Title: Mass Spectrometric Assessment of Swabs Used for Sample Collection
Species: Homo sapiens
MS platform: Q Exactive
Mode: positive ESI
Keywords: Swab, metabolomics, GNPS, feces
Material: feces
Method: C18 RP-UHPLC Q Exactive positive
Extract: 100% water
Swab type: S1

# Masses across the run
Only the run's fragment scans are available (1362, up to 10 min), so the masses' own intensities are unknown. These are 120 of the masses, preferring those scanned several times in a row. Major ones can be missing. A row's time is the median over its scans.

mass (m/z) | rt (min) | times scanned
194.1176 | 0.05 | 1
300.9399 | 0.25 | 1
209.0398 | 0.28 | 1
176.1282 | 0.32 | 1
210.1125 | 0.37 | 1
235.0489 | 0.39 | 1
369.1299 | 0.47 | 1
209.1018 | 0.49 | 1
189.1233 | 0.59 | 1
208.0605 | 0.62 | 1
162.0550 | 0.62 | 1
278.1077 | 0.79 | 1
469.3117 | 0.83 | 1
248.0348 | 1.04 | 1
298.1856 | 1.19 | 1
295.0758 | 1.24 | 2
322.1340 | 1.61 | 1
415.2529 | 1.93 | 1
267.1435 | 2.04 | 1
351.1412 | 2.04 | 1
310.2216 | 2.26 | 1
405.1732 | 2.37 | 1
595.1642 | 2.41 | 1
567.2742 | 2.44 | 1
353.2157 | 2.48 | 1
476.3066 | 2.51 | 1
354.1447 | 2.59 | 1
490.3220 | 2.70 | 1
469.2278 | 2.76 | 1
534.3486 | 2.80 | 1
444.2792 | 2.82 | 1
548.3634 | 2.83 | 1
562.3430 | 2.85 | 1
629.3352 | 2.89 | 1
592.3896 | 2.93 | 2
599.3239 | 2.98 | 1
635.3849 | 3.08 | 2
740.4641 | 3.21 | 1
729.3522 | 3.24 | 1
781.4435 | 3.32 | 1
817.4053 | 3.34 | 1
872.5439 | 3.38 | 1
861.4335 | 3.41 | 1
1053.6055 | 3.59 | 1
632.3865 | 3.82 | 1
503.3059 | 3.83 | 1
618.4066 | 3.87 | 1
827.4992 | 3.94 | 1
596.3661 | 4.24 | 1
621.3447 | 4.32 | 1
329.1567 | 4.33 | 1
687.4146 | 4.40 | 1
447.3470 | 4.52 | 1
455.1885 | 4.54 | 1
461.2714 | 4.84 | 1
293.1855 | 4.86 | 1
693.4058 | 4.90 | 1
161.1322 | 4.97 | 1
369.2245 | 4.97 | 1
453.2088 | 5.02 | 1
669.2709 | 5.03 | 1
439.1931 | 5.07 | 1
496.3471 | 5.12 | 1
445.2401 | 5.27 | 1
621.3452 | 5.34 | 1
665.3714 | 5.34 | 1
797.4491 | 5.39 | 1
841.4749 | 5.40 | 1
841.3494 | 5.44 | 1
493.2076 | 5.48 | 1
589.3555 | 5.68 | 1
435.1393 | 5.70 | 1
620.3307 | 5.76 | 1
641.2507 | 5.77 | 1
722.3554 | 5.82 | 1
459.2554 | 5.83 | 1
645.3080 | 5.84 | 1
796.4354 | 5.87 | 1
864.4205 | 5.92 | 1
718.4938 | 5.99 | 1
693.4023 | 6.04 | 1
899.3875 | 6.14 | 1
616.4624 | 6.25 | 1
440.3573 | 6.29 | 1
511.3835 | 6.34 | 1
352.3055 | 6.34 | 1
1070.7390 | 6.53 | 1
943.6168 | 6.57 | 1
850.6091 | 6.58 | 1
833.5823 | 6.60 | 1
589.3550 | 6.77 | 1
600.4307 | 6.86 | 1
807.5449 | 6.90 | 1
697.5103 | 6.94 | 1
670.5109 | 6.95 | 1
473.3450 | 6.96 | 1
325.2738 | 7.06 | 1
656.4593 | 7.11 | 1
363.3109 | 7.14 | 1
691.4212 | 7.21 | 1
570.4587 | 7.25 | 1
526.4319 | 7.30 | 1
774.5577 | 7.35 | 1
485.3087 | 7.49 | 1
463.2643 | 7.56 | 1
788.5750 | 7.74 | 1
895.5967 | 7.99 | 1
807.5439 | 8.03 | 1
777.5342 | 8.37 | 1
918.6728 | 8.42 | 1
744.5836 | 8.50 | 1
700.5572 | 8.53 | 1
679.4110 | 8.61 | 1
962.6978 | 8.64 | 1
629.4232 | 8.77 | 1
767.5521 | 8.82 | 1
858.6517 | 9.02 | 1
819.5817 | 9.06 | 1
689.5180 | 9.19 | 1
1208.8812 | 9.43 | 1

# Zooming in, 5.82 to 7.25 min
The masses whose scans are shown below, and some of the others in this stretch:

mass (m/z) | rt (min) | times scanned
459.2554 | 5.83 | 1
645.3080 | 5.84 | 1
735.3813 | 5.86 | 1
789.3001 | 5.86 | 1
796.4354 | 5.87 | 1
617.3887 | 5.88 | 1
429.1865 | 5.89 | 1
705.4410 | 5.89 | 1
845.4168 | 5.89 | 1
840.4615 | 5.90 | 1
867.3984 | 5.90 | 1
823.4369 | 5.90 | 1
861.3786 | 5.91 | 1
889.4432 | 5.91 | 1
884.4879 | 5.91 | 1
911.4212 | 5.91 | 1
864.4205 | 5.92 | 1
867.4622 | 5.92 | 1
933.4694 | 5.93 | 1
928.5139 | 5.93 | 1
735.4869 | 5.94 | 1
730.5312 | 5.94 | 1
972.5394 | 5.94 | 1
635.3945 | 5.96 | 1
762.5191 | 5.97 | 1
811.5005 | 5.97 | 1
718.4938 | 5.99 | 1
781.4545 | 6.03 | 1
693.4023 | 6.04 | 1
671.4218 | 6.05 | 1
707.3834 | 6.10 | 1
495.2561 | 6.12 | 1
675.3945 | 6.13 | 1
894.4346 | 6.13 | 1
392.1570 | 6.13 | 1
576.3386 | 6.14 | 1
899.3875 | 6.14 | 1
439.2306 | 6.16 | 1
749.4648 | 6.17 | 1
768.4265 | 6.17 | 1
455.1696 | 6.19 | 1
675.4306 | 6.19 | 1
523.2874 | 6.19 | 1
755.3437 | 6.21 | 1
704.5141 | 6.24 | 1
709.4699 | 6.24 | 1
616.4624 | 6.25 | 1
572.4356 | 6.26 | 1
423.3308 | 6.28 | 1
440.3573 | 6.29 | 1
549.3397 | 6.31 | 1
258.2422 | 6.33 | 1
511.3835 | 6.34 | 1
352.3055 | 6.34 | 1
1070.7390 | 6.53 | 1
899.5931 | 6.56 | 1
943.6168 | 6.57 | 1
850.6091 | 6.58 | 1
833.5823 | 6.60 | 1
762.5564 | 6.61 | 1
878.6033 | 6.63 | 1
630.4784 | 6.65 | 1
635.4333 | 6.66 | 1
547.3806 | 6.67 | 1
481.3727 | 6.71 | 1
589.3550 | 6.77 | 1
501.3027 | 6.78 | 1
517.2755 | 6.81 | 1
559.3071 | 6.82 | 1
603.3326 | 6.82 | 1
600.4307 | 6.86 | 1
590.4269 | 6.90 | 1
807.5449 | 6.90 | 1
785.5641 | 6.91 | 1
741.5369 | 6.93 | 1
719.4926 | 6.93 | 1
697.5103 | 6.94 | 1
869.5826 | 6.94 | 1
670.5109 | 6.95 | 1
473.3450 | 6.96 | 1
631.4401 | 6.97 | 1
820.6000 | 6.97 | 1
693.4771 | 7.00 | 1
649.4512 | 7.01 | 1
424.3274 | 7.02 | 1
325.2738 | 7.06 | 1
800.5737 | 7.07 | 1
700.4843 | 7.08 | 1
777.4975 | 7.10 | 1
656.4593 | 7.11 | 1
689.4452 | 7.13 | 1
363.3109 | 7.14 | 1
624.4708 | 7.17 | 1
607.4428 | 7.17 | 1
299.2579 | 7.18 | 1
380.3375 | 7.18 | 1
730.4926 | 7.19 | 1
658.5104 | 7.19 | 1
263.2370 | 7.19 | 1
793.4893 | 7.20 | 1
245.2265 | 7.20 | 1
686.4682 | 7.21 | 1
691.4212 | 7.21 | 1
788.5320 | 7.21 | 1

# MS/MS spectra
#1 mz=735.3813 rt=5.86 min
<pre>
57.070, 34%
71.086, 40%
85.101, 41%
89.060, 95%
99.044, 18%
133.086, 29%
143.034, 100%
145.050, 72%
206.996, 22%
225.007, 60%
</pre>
Small ions: 99.044 C5H7O2+, 89.060 C4H9O2+, 85.101 C6H13+, 71.086 C5H11+, 57.070 C4H9+. Possible markers: 89.060 (polyethylene glycol unit).

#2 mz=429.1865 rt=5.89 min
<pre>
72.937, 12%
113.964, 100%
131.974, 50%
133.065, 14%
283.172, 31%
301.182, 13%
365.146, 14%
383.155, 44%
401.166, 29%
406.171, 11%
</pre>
Unknown.

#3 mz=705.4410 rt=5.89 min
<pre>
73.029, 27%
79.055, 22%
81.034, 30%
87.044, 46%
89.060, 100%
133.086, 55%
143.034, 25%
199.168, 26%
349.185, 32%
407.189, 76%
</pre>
Small ions: 89.060 C4H9O2+, 87.044 C4H7O2+, 81.034 C5H5O+, 79.055 C6H7+, 73.029 C3H5O2+. Possible markers: 89.060 (polyethylene glycol unit).

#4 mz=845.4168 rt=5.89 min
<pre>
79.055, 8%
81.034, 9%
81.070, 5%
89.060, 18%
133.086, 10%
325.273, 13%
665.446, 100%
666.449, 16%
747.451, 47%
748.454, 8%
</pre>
Small ions: 89.060 C4H9O2+, 81.070 C6H9+, 81.034 C5H5O+, 79.055 C6H7+. Possible markers: 89.060 (polyethylene glycol unit).

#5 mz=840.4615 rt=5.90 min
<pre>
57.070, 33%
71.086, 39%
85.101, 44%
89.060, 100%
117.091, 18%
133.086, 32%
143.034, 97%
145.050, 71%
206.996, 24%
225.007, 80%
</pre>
Tentative composition C36H74NO18S+. Estimated probability 0.68.
Peak formulas, by exact mass:
m/z 57.070 C4H9+
m/z 71.086 C5H11+
m/z 85.101 C6H13+
m/z 89.060 C4H9O2+
m/z 117.091 C6H13O2+
m/z 143.034 C6H7O4+
m/z 145.050 C6H9O4+
m/z 206.996 C6H7O6S+
m/z 225.007 C6H9O7S+

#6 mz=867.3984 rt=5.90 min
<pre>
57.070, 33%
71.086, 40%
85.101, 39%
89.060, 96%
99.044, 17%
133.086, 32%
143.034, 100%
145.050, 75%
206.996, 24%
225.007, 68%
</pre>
Small ions: 143.034 C6H7O4+, 99.044 C5H7O2+, 89.060 C4H9O2+, 85.101 C6H13+, 71.086 C5H11+, 57.070 C4H9+. Possible markers: 89.060 (polyethylene glycol unit).

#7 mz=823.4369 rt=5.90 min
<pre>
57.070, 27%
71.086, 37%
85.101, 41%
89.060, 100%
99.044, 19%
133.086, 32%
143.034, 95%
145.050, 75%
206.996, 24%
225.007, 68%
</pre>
Small ions: 143.034 C6H7O4+, 99.044 C5H7O2+, 89.060 C4H9O2+, 85.101 C6H13+, 71.086 C5H11+, 57.070 C4H9+. Possible markers: 89.060 (polyethylene glycol unit).

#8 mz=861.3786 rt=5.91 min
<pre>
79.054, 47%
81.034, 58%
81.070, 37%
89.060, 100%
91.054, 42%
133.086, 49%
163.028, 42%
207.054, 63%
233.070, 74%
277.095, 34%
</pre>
Small ions: 91.054 C7H7+, 89.060 C4H9O2+, 81.070 C6H9+, 81.034 C5H5O+, 79.054 C6H7+. Possible markers: 91.054 (benzyl or tropylium), 89.060 (polyethylene glycol unit).

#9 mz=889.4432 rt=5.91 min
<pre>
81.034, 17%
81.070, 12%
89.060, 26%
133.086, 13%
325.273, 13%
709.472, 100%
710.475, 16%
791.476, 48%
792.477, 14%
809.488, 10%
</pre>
Losses from the precursor: SO3 to 809.488. Small ions: 89.060 C4H9O2+, 81.070 C6H9+, 81.034 C5H5O+. Possible markers: 89.060 (polyethylene glycol unit).

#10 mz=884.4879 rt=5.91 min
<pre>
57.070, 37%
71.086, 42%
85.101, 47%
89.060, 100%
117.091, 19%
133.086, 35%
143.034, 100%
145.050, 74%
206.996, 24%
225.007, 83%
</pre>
Small ions: 143.034 C6H7O4+, 117.091 C6H13O2+, 89.060 C4H9O2+, 85.101 C6H13+, 71.086 C5H11+, 57.070 C4H9+. Possible markers: 89.060 (polyethylene glycol unit).

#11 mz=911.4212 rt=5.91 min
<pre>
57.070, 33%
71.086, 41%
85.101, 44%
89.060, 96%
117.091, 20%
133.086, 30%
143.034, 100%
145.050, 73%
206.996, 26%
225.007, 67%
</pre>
Small ions: 145.050 C6H9O4+, 143.034 C6H7O4+, 117.091 C6H13O2+, 89.060 C4H9O2+, 85.101 C6H13+, 71.086 C5H11+, 57.070 C4H9+. Possible markers: 89.060 (polyethylene glycol unit).

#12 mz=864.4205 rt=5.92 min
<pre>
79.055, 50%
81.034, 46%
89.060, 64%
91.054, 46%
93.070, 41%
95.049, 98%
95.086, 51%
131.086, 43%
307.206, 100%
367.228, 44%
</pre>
Small ions: 131.086 C10H11+, 95.086 C7H11+, 95.049 C6H7O+, 93.070 C7H9+, 91.054 C7H7+, 89.060 C4H9O2+, 81.034 C5H5O+, 79.055 C6H7+. Possible markers: 91.054 (benzyl or tropylium), 89.060 (polyethylene glycol unit).

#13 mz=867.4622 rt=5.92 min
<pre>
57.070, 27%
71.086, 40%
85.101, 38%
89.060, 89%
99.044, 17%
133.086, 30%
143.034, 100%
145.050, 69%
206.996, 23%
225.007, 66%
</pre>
Small ions: 145.050 C6H9O4+, 143.034 C6H7O4+, 99.044 C5H7O2+, 89.060 C4H9O2+, 85.101 C6H13+, 71.086 C5H11+, 57.070 C4H9+. Possible markers: 89.060 (polyethylene glycol unit).

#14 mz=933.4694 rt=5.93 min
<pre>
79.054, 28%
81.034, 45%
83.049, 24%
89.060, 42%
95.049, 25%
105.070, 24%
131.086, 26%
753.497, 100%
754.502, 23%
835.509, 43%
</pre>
Small ions: 131.086 C10H11+, 105.070 C8H9+, 95.049 C6H7O+, 89.060 C4H9O2+, 83.049 C5H7O+, 81.034 C5H5O+, 79.054 C6H7+. Possible markers: 89.060 (polyethylene glycol unit).

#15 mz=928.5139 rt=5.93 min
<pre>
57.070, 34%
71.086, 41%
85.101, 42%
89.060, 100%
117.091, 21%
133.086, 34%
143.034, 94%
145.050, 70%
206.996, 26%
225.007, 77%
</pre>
Small ions: 143.034 C6H7O4+, 117.091 C6H13O2+, 89.060 C4H9O2+, 85.101 C6H13+, 71.086 C5H11+, 57.070 C4H9+. Possible markers: 89.060 (polyethylene glycol unit).

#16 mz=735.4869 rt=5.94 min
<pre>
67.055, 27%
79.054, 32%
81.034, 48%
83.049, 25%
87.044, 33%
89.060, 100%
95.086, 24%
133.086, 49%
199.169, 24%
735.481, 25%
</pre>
Small ions: 95.086 C7H11+, 89.060 C4H9O2+, 87.044 C4H7O2+, 83.049 C5H7O+, 81.034 C5H5O+, 79.054 C6H7+, 67.055 C5H7+. Possible markers: 89.060 (polyethylene glycol unit). Candidate ion formulas, none certain: C38H71O13+ 0.24.

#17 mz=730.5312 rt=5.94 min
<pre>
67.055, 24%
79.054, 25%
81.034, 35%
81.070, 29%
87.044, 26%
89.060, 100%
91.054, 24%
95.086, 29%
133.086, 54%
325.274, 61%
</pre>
Tentative composition C36H76NO13+. This ion alone may not settle the call. Estimated probability 0.56.
Peak formulas, by exact mass:
m/z 67.055 C5H7+
m/z 79.054 C6H7+
m/z 81.034 C5H5O+
m/z 81.070 C6H9+
m/z 87.044 C4H7O2+
m/z 89.060 C4H9O2+
m/z 91.054 C7H7+
m/z 95.086 C7H11+
m/z 325.274 C20H37O3+

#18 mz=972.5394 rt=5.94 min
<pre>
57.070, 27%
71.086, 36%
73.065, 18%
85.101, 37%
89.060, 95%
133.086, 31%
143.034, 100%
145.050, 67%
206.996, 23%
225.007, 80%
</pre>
Small ions: 143.034 C6H7O4+, 89.060 C4H9O2+, 85.101 C6H13+, 73.065 C4H9O+, 71.086 C5H11+, 57.070 C4H9+. Possible markers: 89.060 (polyethylene glycol unit).

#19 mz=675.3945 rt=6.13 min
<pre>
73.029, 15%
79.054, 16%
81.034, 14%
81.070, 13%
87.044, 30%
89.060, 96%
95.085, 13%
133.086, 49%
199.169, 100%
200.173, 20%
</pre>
Candidate ion formulas, none certain: C34H59O13+ 0.57. If right, neutral C34H58O13, [M+H]+. Under C34H59O13+: assigned product ions: 199.169 C12H23O2+, 95.085 C7H11+, 89.060 C4H9O2+, 87.044 C4H7O2+, 81.070 C6H9+, 81.034 C5H5O+, 79.054 C6H7+, 73.029 C3H5O2+.

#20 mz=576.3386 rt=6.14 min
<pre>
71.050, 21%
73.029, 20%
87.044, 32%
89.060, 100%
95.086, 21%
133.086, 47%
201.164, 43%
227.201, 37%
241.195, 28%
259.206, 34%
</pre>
Candidate ion formulas, none certain: C28H50NO11+ 0.52. Under C28H50NO11+: fragments: 259.206 C18H27O+, 241.195 C18H25+, 227.201 C14H27O2+, 201.164 C15H21+, 95.086 C7H11+, 89.060 C4H9O2+, 87.044 C4H7O2+, 73.029 C3H5O2+, 71.050 C4H7O+.

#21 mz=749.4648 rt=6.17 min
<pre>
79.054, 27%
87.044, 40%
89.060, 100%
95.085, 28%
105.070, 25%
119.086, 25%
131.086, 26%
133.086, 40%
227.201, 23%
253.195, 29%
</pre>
Small ions: 131.086 C10H11+, 119.086 C9H11+, 105.070 C8H9+, 95.085 C7H11+, 89.060 C4H9O2+, 87.044 C4H7O2+, 79.054 C6H7+. Possible markers: 89.060 (polyethylene glycol unit). Candidate ion formulas, none certain: C38H69O14+ 0.14; C45H65O9+ 0.09.

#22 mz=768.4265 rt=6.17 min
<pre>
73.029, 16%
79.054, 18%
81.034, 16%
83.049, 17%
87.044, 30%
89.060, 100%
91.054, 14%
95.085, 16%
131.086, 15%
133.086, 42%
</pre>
Small ions: 131.086 C10H11+, 95.085 C7H11+, 91.054 C7H7+, 89.060 C4H9O2+, 87.044 C4H7O2+, 83.049 C5H7O+, 81.034 C5H5O+, 79.054 C6H7+, 73.029 C3H5O2+. Possible markers: 89.060 (polyethylene glycol unit).

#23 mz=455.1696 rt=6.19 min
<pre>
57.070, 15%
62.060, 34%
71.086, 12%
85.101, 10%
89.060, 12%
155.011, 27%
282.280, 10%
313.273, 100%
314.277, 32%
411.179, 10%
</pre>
Small ions: 89.060 C4H9O2+, 85.101 C6H13+, 71.086 C5H11+, 62.060 C2H8NO+, 57.070 C4H9+.

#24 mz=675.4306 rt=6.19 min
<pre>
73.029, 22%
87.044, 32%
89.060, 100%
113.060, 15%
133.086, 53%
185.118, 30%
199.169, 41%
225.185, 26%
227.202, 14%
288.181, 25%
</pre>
Candidate ion formulas, none certain: C35H63O12+ 0.71. If right, neutral C35H62O12, [M+H]+. Under C35H63O12+: peaks explained: 227.202 C14H27O2+, 225.185 C14H25O2+, 199.169 C12H23O2+, 185.118 C10H17O3+, 113.060 C6H9O2+, 89.060 C4H9O2+, 87.044 C4H7O2+, 73.029 C3H5O2+.

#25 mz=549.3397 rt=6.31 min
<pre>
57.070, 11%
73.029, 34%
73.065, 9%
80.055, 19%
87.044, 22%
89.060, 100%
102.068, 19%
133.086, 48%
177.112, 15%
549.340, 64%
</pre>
[M+K]+ of C26H54O9; a weak lead is CCCCCCCCCCOCCOCCOCCOCCOCCOCCOCCOCCO or something close to it. Estimated probability 0.54. Likely class: Organooxygen compounds. This ion alone may not settle the call.
Peak formulas, by exact mass:
m/z 57.070 C4H9+
m/z 73.029 C3H5O2+
m/z 73.065 C4H9O+
m/z 87.044 C4H7O2+
m/z 89.060 C4H9O2+
m/z 549.340 precursor

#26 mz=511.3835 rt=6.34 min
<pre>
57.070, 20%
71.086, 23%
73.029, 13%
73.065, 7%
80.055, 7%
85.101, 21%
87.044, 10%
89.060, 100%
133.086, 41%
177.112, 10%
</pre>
Comes out with scan 25, and the two masses fit one molecule, C26H54O9, as [M+K]+ there and [M+H]+ here. [M+H]+ of C26H54O9; a weak lead is CCCCCCCCCCOCCOCCOCCOCCOCCOCCOCCOCCO or something close to it. Estimated probability 0.61. Likely class: Organooxygen compounds.
Peak formulas, by exact mass:
m/z 57.070 C4H9+
m/z 71.086 C5H11+
m/z 73.029 C3H5O2+
m/z 73.065 C4H9O+
m/z 85.101 C6H13+
m/z 87.044 C4H7O2+
m/z 89.060 C4H9O2+

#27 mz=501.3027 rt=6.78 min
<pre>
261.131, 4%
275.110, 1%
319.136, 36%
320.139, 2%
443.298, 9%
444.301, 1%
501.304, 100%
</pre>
[M+Na]+ of C24H46O9; probably CCCCCCCCCCCC(=O)OCCOCCOCCOCCOCCOCC(=O)O or a near isomer. Estimated probability 0.74. Likely class: Carboxylic acids and derivatives.
Peak formulas, by exact mass:
m/z 261.131 C10H22NaO6+
m/z 319.136 C12H24NaO8+ (loss of C12H22O)
m/z 443.298 C22H44NaO7+ (loss of C2H2O2)
m/z 501.304 precursor

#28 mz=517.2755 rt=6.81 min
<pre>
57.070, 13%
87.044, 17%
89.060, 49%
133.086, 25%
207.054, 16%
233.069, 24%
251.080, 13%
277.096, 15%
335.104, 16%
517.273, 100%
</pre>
Elutes with scan 27, and the two masses fit one molecule, C24H46O9, as [M+Na]+ there and [M+K]+ here. Without that clue: Small ions: 89.060 C4H9O2+, 87.044 C4H7O2+, 57.070 C4H9+. Possible markers: 89.060 (polyethylene glycol unit).

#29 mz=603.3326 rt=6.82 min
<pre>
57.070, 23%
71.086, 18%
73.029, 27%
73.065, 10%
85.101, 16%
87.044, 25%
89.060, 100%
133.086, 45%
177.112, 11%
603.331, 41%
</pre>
Small ions: 89.060 C4H9O2+, 87.044 C4H7O2+, 85.101 C6H13+, 73.065 C4H9O+, 73.029 C3H5O2+, 71.086 C5H11+, 57.070 C4H9+. Possible markers: 89.060 (polyethylene glycol unit). Candidate ion formulas, none certain: C25H51N2O14+ 0.19.

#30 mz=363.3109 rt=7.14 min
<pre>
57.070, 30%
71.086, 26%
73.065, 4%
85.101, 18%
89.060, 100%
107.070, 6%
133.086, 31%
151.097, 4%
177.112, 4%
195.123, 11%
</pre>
C20H42O5, seen as [M+H]+. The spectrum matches 3,6,9,12-Tetraoxatetracosan-1-ol, CCCCCCCCCCCCOCCOCCOCCOCCO (MSI level 2). Chain, branch and double-bond positions are not determined.
Peak formulas, by exact mass:
m/z 57.070 C4H9+
m/z 71.086 C5H11+
m/z 73.065 C4H9O+
m/z 85.101 C6H13+
m/z 107.070 C4H11O3+
m/z 151.097 C6H15O4+
m/z 195.123 C8H19O5+ (loss of C12H24)

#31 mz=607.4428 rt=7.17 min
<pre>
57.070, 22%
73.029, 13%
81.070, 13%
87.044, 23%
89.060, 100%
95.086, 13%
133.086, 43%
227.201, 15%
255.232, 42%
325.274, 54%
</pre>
Small ions: 95.086 C7H11+, 89.060 C4H9O2+, 87.044 C4H7O2+, 81.070 C6H9+, 73.029 C3H5O2+, 57.070 C4H9+. Possible markers: 89.060 (polyethylene glycol unit). Candidate ion formulas, none certain: C32H63O10+ 0.45.

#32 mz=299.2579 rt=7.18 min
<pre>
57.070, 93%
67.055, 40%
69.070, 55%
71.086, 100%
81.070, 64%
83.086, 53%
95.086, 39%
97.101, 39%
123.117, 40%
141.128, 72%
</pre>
C18H35O3+; most likely C18H34O3 as [M+H]+. No structure assigned. Estimated probability 0.82. Likely class: Fatty Acyls.
Peak formulas, by exact mass:
m/z 57.070 C4H9+
m/z 67.055 C5H7+
m/z 69.070 C5H9+
m/z 71.086 C5H11+
m/z 81.070 C6H9+
m/z 83.086 C6H11+
m/z 95.086 C7H11+
m/z 97.101 C7H13+
m/z 123.117 C9H15+ (loss of C9H20O3)
m/z 141.128 C9H17O+ (loss of C9H18O2)

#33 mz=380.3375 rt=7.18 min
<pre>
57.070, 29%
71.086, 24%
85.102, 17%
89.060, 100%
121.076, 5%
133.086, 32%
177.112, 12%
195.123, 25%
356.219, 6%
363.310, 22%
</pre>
Comes out with scan 30, and the two masses fit one molecule, C20H42O5, as [M+H]+ there and [M+NH4]+ here. [M+NH4]+ of C20H42O5; probably 3,6,9,12-Tetraoxatetracosan-1-ol, CCCCCCCCCCCCOCCOCCOCCOCCO or a near isomer. Estimated probability 0.79. Likely class: Organooxygen compounds.
Peak formulas, by exact mass:
m/z 57.070 C4H9+
m/z 71.086 C5H11+
m/z 85.102 C6H13+
m/z 195.123 C8H19O5+ (loss of C12H27N)
m/z 363.310 C20H43O5+ (loss of NH3)

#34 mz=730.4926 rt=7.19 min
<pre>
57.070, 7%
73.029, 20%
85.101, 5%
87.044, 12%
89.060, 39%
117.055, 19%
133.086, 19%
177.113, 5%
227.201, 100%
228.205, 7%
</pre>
[M+NH4]+ of C35H68O14; a weak lead is CCCCCCCCCCCC(=O)OCCOCCOCCOCCOCCOCCOCCOCCOCCOCCOCCC(=O)O or something close to it. Estimated probability 0.51.
Peak formulas, by exact mass:
m/z 57.070 C4H9+
m/z 73.029 C3H5O2+
m/z 85.101 C6H13+
m/z 87.044 C4H7O2+
m/z 89.060 C4H9O2+
m/z 117.055 C5H9O3+
m/z 227.201 C14H27O2+
Ranked candidates for C35H68O14 [M+NH4]+:
CCCCCCCCCCCC(=O)OCCOCCOCCOCCOCCOCCOCCOCCOCCOCCOCCC(=O)O 35%
CCCCCCCCCCCC(=O)OCCOCCOCCOCCOCCOCCOCCOCCOCCOCCOCC(=O)OC 18%
something else 47%

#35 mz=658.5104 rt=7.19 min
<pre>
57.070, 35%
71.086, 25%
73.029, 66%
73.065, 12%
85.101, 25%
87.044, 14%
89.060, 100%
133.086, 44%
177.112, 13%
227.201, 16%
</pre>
C33H72NO11+; most likely C33H68O11 as [M+NH4]+. No structure assigned. Estimated probability 0.90. Likely class: Organooxygen compounds. This scan alone may not settle the call.
Peak formulas, by exact mass:
m/z 57.070 C4H9+
m/z 71.086 C5H11+
m/z 73.029 C3H5O2+
m/z 73.065 C4H9O+
m/z 85.101 C6H13+
m/z 87.044 C4H7O2+
m/z 89.060 C4H9O2+
m/z 227.201 C14H27O2+
Ranked candidates for C33H68O11 [M+NH4]+:
C13-Alcohol-10-ethoxylate, CCCCCCCCCCCCCOCCOCCOCCOCCOCCOCCOCCOCCOCCOCCO 42%
CC(C)CCCCCCCCCCOCCOCCOCCOCCOCCOCCOCCOCCOCCOCCO 4%
something else 54%

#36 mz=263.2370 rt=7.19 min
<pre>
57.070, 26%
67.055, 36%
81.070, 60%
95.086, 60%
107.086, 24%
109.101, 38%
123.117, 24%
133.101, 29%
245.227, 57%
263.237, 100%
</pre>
Comes out with scan 32, and the two masses fit one molecule, C18H34O3, as [M+H]+ there and [M+H-2H2O]+ here. The ion is then C18H31O+.
Peak formulas, by exact mass:
m/z 57.070 C4H9+
m/z 67.055 C5H7+ (loss of C13H24O)
m/z 81.070 C6H9+ (loss of C12H22O)
m/z 95.086 C7H11+ (loss of C11H20O)
m/z 107.086 C8H11+ (loss of C10H20O)
m/z 109.101 C8H13+ (loss of C10H18O)
m/z 123.117 C9H15+ (loss of C9H16O)
m/z 245.227 C18H29+ (loss of H2O)
m/z 263.237 precursor

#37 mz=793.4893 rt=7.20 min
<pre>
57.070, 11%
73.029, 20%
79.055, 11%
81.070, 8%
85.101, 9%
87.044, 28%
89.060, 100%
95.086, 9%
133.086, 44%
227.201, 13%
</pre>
Tentative composition C38H74NaO15+. This ion alone may not settle the call. Estimated probability 0.68.
Peak formulas, by exact mass:
m/z 57.070 C4H9+
m/z 73.029 C3H5O2+
m/z 79.055 C6H7+
m/z 81.070 C6H9+
m/z 85.101 C6H13+
m/z 87.044 C4H7O2+
m/z 89.060 C4H9O2+
m/z 95.086 C7H11+
m/z 227.201 C14H27O2+

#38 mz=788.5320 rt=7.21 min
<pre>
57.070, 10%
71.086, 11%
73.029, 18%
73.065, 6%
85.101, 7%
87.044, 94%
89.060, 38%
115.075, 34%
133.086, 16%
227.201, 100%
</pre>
[M+NH4]+ of C38H74O15; a weak lead is CCCCCCCCCCCC(=O)OCCOCCOCCOCCOCCOCCOCCOCCOCCOCCOCCOCCOC(C)=O or something close to it. Estimated probability 0.51.
Peak formulas, by exact mass:
m/z 57.070 C4H9+
m/z 71.086 C5H11+
m/z 73.029 C3H5O2+
m/z 73.065 C4H9O+
m/z 85.101 C6H13+
m/z 87.044 C4H7O2+
m/z 89.060 C4H9O2+
m/z 115.075 C6H11O2+
m/z 227.201 C14H27O2+
Ranked candidates for C38H74O15 [M+NH4]+:
CCCCCCCCCCCC(=O)OCCOCCOCCOCCOCCOCCOCCOCCOCCOCCOCCOCCOC(C)=O 37%
CCCCCCCCCCCC(=O)OCCOCCOCCOCCOCCOCCOCCOCCOCCOCCOCCOCCC(=O)OC 11%
something else 52%

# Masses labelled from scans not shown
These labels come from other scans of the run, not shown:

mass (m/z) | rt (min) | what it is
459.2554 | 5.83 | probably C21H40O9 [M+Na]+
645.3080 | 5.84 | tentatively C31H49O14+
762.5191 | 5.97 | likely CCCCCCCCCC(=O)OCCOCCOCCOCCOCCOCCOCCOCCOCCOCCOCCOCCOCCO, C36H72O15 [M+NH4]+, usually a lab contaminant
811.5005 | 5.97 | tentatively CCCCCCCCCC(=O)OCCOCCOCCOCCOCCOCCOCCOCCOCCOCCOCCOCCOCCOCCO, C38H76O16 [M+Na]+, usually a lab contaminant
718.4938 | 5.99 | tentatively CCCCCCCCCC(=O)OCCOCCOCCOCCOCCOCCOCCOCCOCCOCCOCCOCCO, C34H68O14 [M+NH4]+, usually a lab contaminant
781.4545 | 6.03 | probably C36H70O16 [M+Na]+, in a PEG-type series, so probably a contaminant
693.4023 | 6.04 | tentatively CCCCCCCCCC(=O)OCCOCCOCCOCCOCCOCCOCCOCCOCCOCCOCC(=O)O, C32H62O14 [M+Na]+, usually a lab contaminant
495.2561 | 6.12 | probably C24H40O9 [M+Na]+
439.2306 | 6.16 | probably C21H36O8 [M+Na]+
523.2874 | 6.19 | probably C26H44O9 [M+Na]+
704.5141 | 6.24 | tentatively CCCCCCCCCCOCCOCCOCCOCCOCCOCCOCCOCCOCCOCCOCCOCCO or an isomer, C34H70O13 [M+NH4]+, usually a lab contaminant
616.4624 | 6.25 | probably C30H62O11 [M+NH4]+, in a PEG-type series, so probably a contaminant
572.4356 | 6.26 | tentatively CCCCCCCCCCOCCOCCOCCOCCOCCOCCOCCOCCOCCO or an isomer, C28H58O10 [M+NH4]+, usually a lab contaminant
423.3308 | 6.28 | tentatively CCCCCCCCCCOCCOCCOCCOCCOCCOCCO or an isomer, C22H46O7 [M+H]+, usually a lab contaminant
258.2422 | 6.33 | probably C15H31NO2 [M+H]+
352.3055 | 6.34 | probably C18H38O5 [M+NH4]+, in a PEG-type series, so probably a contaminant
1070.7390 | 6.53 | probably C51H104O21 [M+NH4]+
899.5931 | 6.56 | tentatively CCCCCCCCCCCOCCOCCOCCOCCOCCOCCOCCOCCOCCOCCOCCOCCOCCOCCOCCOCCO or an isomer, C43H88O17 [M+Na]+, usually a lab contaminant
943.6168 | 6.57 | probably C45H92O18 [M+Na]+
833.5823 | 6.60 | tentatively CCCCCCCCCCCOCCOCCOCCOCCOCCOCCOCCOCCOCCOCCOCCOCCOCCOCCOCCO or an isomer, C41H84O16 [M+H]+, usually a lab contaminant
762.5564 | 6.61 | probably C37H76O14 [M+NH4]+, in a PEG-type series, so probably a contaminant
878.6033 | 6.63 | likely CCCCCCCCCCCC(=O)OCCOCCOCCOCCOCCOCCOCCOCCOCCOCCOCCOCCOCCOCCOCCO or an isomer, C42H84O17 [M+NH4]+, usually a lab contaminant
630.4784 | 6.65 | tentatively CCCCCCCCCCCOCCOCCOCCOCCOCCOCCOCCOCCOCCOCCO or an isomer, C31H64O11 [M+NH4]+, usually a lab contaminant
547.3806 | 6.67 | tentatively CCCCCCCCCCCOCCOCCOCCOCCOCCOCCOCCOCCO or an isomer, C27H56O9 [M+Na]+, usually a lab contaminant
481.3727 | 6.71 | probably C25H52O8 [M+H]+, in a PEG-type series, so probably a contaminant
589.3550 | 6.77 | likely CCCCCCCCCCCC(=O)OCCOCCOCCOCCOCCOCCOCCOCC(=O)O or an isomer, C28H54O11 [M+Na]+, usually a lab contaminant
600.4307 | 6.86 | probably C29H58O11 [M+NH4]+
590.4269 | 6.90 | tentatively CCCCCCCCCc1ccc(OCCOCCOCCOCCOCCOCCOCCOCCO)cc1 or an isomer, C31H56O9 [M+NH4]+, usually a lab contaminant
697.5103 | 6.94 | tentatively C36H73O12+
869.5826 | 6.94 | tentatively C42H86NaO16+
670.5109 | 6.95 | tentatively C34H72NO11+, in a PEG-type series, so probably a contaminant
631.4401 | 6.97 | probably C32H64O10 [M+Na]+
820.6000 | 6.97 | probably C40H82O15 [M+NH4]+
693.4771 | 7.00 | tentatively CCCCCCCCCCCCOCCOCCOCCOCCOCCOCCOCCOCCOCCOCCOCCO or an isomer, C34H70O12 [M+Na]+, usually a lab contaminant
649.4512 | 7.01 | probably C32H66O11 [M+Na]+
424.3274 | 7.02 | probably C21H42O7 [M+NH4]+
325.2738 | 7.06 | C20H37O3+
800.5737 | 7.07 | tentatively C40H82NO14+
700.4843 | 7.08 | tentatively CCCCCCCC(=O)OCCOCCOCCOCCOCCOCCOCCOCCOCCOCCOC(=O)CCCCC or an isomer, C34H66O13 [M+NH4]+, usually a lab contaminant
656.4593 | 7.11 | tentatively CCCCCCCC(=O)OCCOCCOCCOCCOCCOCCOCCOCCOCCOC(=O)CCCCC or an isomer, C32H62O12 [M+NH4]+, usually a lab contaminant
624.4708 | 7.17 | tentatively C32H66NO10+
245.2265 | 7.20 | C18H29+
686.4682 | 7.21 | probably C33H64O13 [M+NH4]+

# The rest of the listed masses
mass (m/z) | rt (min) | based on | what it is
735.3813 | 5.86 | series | likely an ethoxylated polymer, in a series with steps of C2H4O
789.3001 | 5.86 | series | likely an ethoxylated polymer, in a series with steps of C2H4O
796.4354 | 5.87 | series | likely an ethoxylated polymer, in a series with steps of C2H4O
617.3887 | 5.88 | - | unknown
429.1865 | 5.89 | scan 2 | unknown
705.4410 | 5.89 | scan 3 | unknown
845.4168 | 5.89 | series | likely an ethoxylated polymer, in a series with steps of C2H4O
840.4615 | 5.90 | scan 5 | tentatively C36H74NO18S+, in a PEG-type series, so probably a contaminant
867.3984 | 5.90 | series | likely an ethoxylated polymer, in a series with steps of C2H4O
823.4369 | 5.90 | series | likely an ethoxylated polymer, in a series with steps of C2H4O
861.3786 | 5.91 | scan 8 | unknown
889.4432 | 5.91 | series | likely an ethoxylated polymer, in a series with steps of C2H4O
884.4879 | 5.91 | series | likely an ethoxylated polymer, in a series with steps of C2H4O
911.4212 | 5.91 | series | likely an ethoxylated polymer, in a series with steps of C2H4O
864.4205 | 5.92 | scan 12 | unknown
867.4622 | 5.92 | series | likely an ethoxylated polymer, in a series with steps of C2H4O
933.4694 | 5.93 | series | likely an ethoxylated polymer, in a series with steps of C2H4O
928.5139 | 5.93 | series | likely an ethoxylated polymer, in a series with steps of C2H4O
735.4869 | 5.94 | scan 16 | unknown
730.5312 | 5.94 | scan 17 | tentatively C36H76NO13+
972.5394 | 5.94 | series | likely an ethoxylated polymer, in a series with steps of C2H4O
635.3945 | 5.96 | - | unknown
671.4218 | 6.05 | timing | probably [M+H]+ of the molecule that gives 693.4023 (C32H62O14), usually a lab contaminant
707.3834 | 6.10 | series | likely an ethoxylated polymer, in a series with steps of C2H4O
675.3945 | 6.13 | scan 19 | unknown
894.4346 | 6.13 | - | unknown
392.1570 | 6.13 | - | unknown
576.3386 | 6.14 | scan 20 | unknown
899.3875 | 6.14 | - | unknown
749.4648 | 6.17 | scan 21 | unknown
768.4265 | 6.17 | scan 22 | unknown
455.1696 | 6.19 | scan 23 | unknown
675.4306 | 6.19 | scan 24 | unknown
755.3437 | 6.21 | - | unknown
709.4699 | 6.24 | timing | probably [M+Na]+ of the molecule that gives 704.5141 (C34H70O13), usually a lab contaminant
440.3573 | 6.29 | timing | probably [M+NH4]+ of the molecule that gives 423.3308 (tentatively CCCCCCCCCCOCCOCCOCCOCCOCCOCCO or an isomer), usually a lab contaminant
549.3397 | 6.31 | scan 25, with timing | probably [M+K]+ of the molecule that gives 511.3835 (tentatively CCCCCCCCCCOCCOCCOCCOCCOCCOCCOCCOCCO or an isomer), usually a lab contaminant
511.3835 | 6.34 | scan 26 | tentatively CCCCCCCCCCOCCOCCOCCOCCOCCOCCOCCOCCO or an isomer, C26H54O9 [M+H]+, usually a lab contaminant
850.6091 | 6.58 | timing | probably [M+NH4]+ of the molecule that gives 833.5823 (C41H84O16), usually a lab contaminant
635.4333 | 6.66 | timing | probably [M+Na]+ of the molecule that gives 630.4784 (tentatively CCCCCCCCCCCOCCOCCOCCOCCOCCOCCOCCOCCOCCOCCO or an isomer), usually a lab contaminant
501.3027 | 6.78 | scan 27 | likely CCCCCCCCCCCC(=O)OCCOCCOCCOCCOCCOCC(=O)O or an isomer, C24H46O9 [M+Na]+, usually a lab contaminant
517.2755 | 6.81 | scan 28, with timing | probably [M+K]+ of the molecule that gives 501.3027 (likely CCCCCCCCCCCC(=O)OCCOCCOCCOCCOCCOCC(=O)O or an isomer), usually a lab contaminant
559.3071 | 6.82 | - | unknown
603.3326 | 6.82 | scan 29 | unknown
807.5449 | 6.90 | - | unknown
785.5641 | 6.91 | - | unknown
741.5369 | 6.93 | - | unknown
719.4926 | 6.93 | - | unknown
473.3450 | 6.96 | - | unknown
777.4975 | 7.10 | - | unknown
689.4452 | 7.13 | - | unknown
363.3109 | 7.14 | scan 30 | putatively 3,6,9,12-Tetraoxatetracosan-1-ol or an isomer, C20H42O5 [M+H]+, usually a lab contaminant
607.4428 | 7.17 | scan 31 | unknown
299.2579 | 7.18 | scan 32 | probably C18H34O3 [M+H]+
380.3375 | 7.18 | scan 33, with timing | probably [M+NH4]+ of the molecule that gives 363.3109 (putatively 3,6,9,12-Tetraoxatetracosan-1-ol or an isomer), usually a lab contaminant
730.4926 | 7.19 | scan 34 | tentatively CCCCCCCCCCCC(=O)OCCOCCOCCOCCOCCOCCOCCOCCOCCOCCOCCC(=O)O or an isomer, C35H68O14 [M+NH4]+, usually a lab contaminant
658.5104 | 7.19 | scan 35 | probably C33H68O11 [M+NH4]+
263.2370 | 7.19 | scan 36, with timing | probably [M+H-2H2O]+ of the molecule that gives 299.2579 (C18H34O3)
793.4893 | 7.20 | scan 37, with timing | probably [M+Na]+ of the molecule that gives 788.5320 (C38H74O15), usually a lab contaminant
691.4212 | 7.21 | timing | probably [M+Na]+ of the molecule that gives 686.4682 (C33H64O13)
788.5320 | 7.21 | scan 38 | tentatively CCCCCCCCCCCC(=O)OCCOCCOCCOCCOCCOCCOCCOCCOCCOCCOCCOCCOC(C)=O or an isomer, C38H74O15 [M+NH4]+, usually a lab contaminant

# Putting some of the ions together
- At 6.04 min, 2 masses probably come from one molecule, tentatively CCCCCCCCCC(=O)OCCOCCOCCOCCOCCOCCOCCOCCOCCOCCOCC(=O)O (C32H62O14), usually a lab contaminant: 693.4023 [M+Na]+ and 671.4218 [M+H]+.
- At 6.24 min, 2 masses probably come from one molecule, tentatively CCCCCCCCCCOCCOCCOCCOCCOCCOCCOCCOCCOCCOCCOCCOCCO or an isomer (C34H70O13), usually a lab contaminant: 704.5141 [M+NH4]+ and 709.4699 [M+Na]+.
- At 6.28 min, 2 masses probably come from one molecule, tentatively CCCCCCCCCCOCCOCCOCCOCCOCCOCCO or an isomer (C22H46O7), usually a lab contaminant: 423.3308 [M+H]+ and 440.3573 [M+NH4]+.
- At 6.34 min, 2 masses probably come from one molecule, tentatively CCCCCCCCCCOCCOCCOCCOCCOCCOCCOCCOCCO or an isomer (C26H54O9), usually a lab contaminant: 511.3835 [M+H]+ and 549.3397 [M+K]+.
- At 6.60 min, 2 masses probably come from one molecule, tentatively CCCCCCCCCCCOCCOCCOCCOCCOCCOCCOCCOCCOCCOCCOCCOCCOCCOCCOCCO or an isomer (C41H84O16), usually a lab contaminant: 833.5823 [M+H]+ and 850.6091 [M+NH4]+.
- At 6.65 min, 2 masses probably come from one molecule, tentatively CCCCCCCCCCCOCCOCCOCCOCCOCCOCCOCCOCCOCCOCCO or an isomer (C31H64O11), usually a lab contaminant: 630.4784 [M+NH4]+ and 635.4333 [M+Na]+.
- At 6.78 min, 2 masses probably come from one molecule, likely CCCCCCCCCCCC(=O)OCCOCCOCCOCCOCCOCC(=O)O or an isomer (C24H46O9), usually a lab contaminant: 501.3027 [M+Na]+ and 517.2755 [M+K]+.
- At 7.14 min, 2 masses probably come from one molecule, putatively 3,6,9,12-Tetraoxatetracosan-1-ol or an isomer (C20H42O5), usually a lab contaminant: 363.3109 [M+H]+ and 380.3375 [M+NH4]+.
- At 7.18 min, 2 masses probably come from one molecule, C18H34O3: 299.2579 [M+H]+ and 263.2370 [M+H-2H2O]+.
- At 7.21 min, 2 masses probably come from one molecule, C33H64O13: 686.4682 [M+NH4]+ and 691.4212 [M+Na]+.
- At 7.21 min, 2 masses probably come from one molecule, tentatively CCCCCCCCCCCC(=O)OCCOCCOCCOCCOCCOCCOCCOCCOCCOCCOCCOCCOC(C)=O or an isomer (C38H74O15), usually a lab contaminant: 788.5320 [M+NH4]+ and 793.4893 [M+Na]+.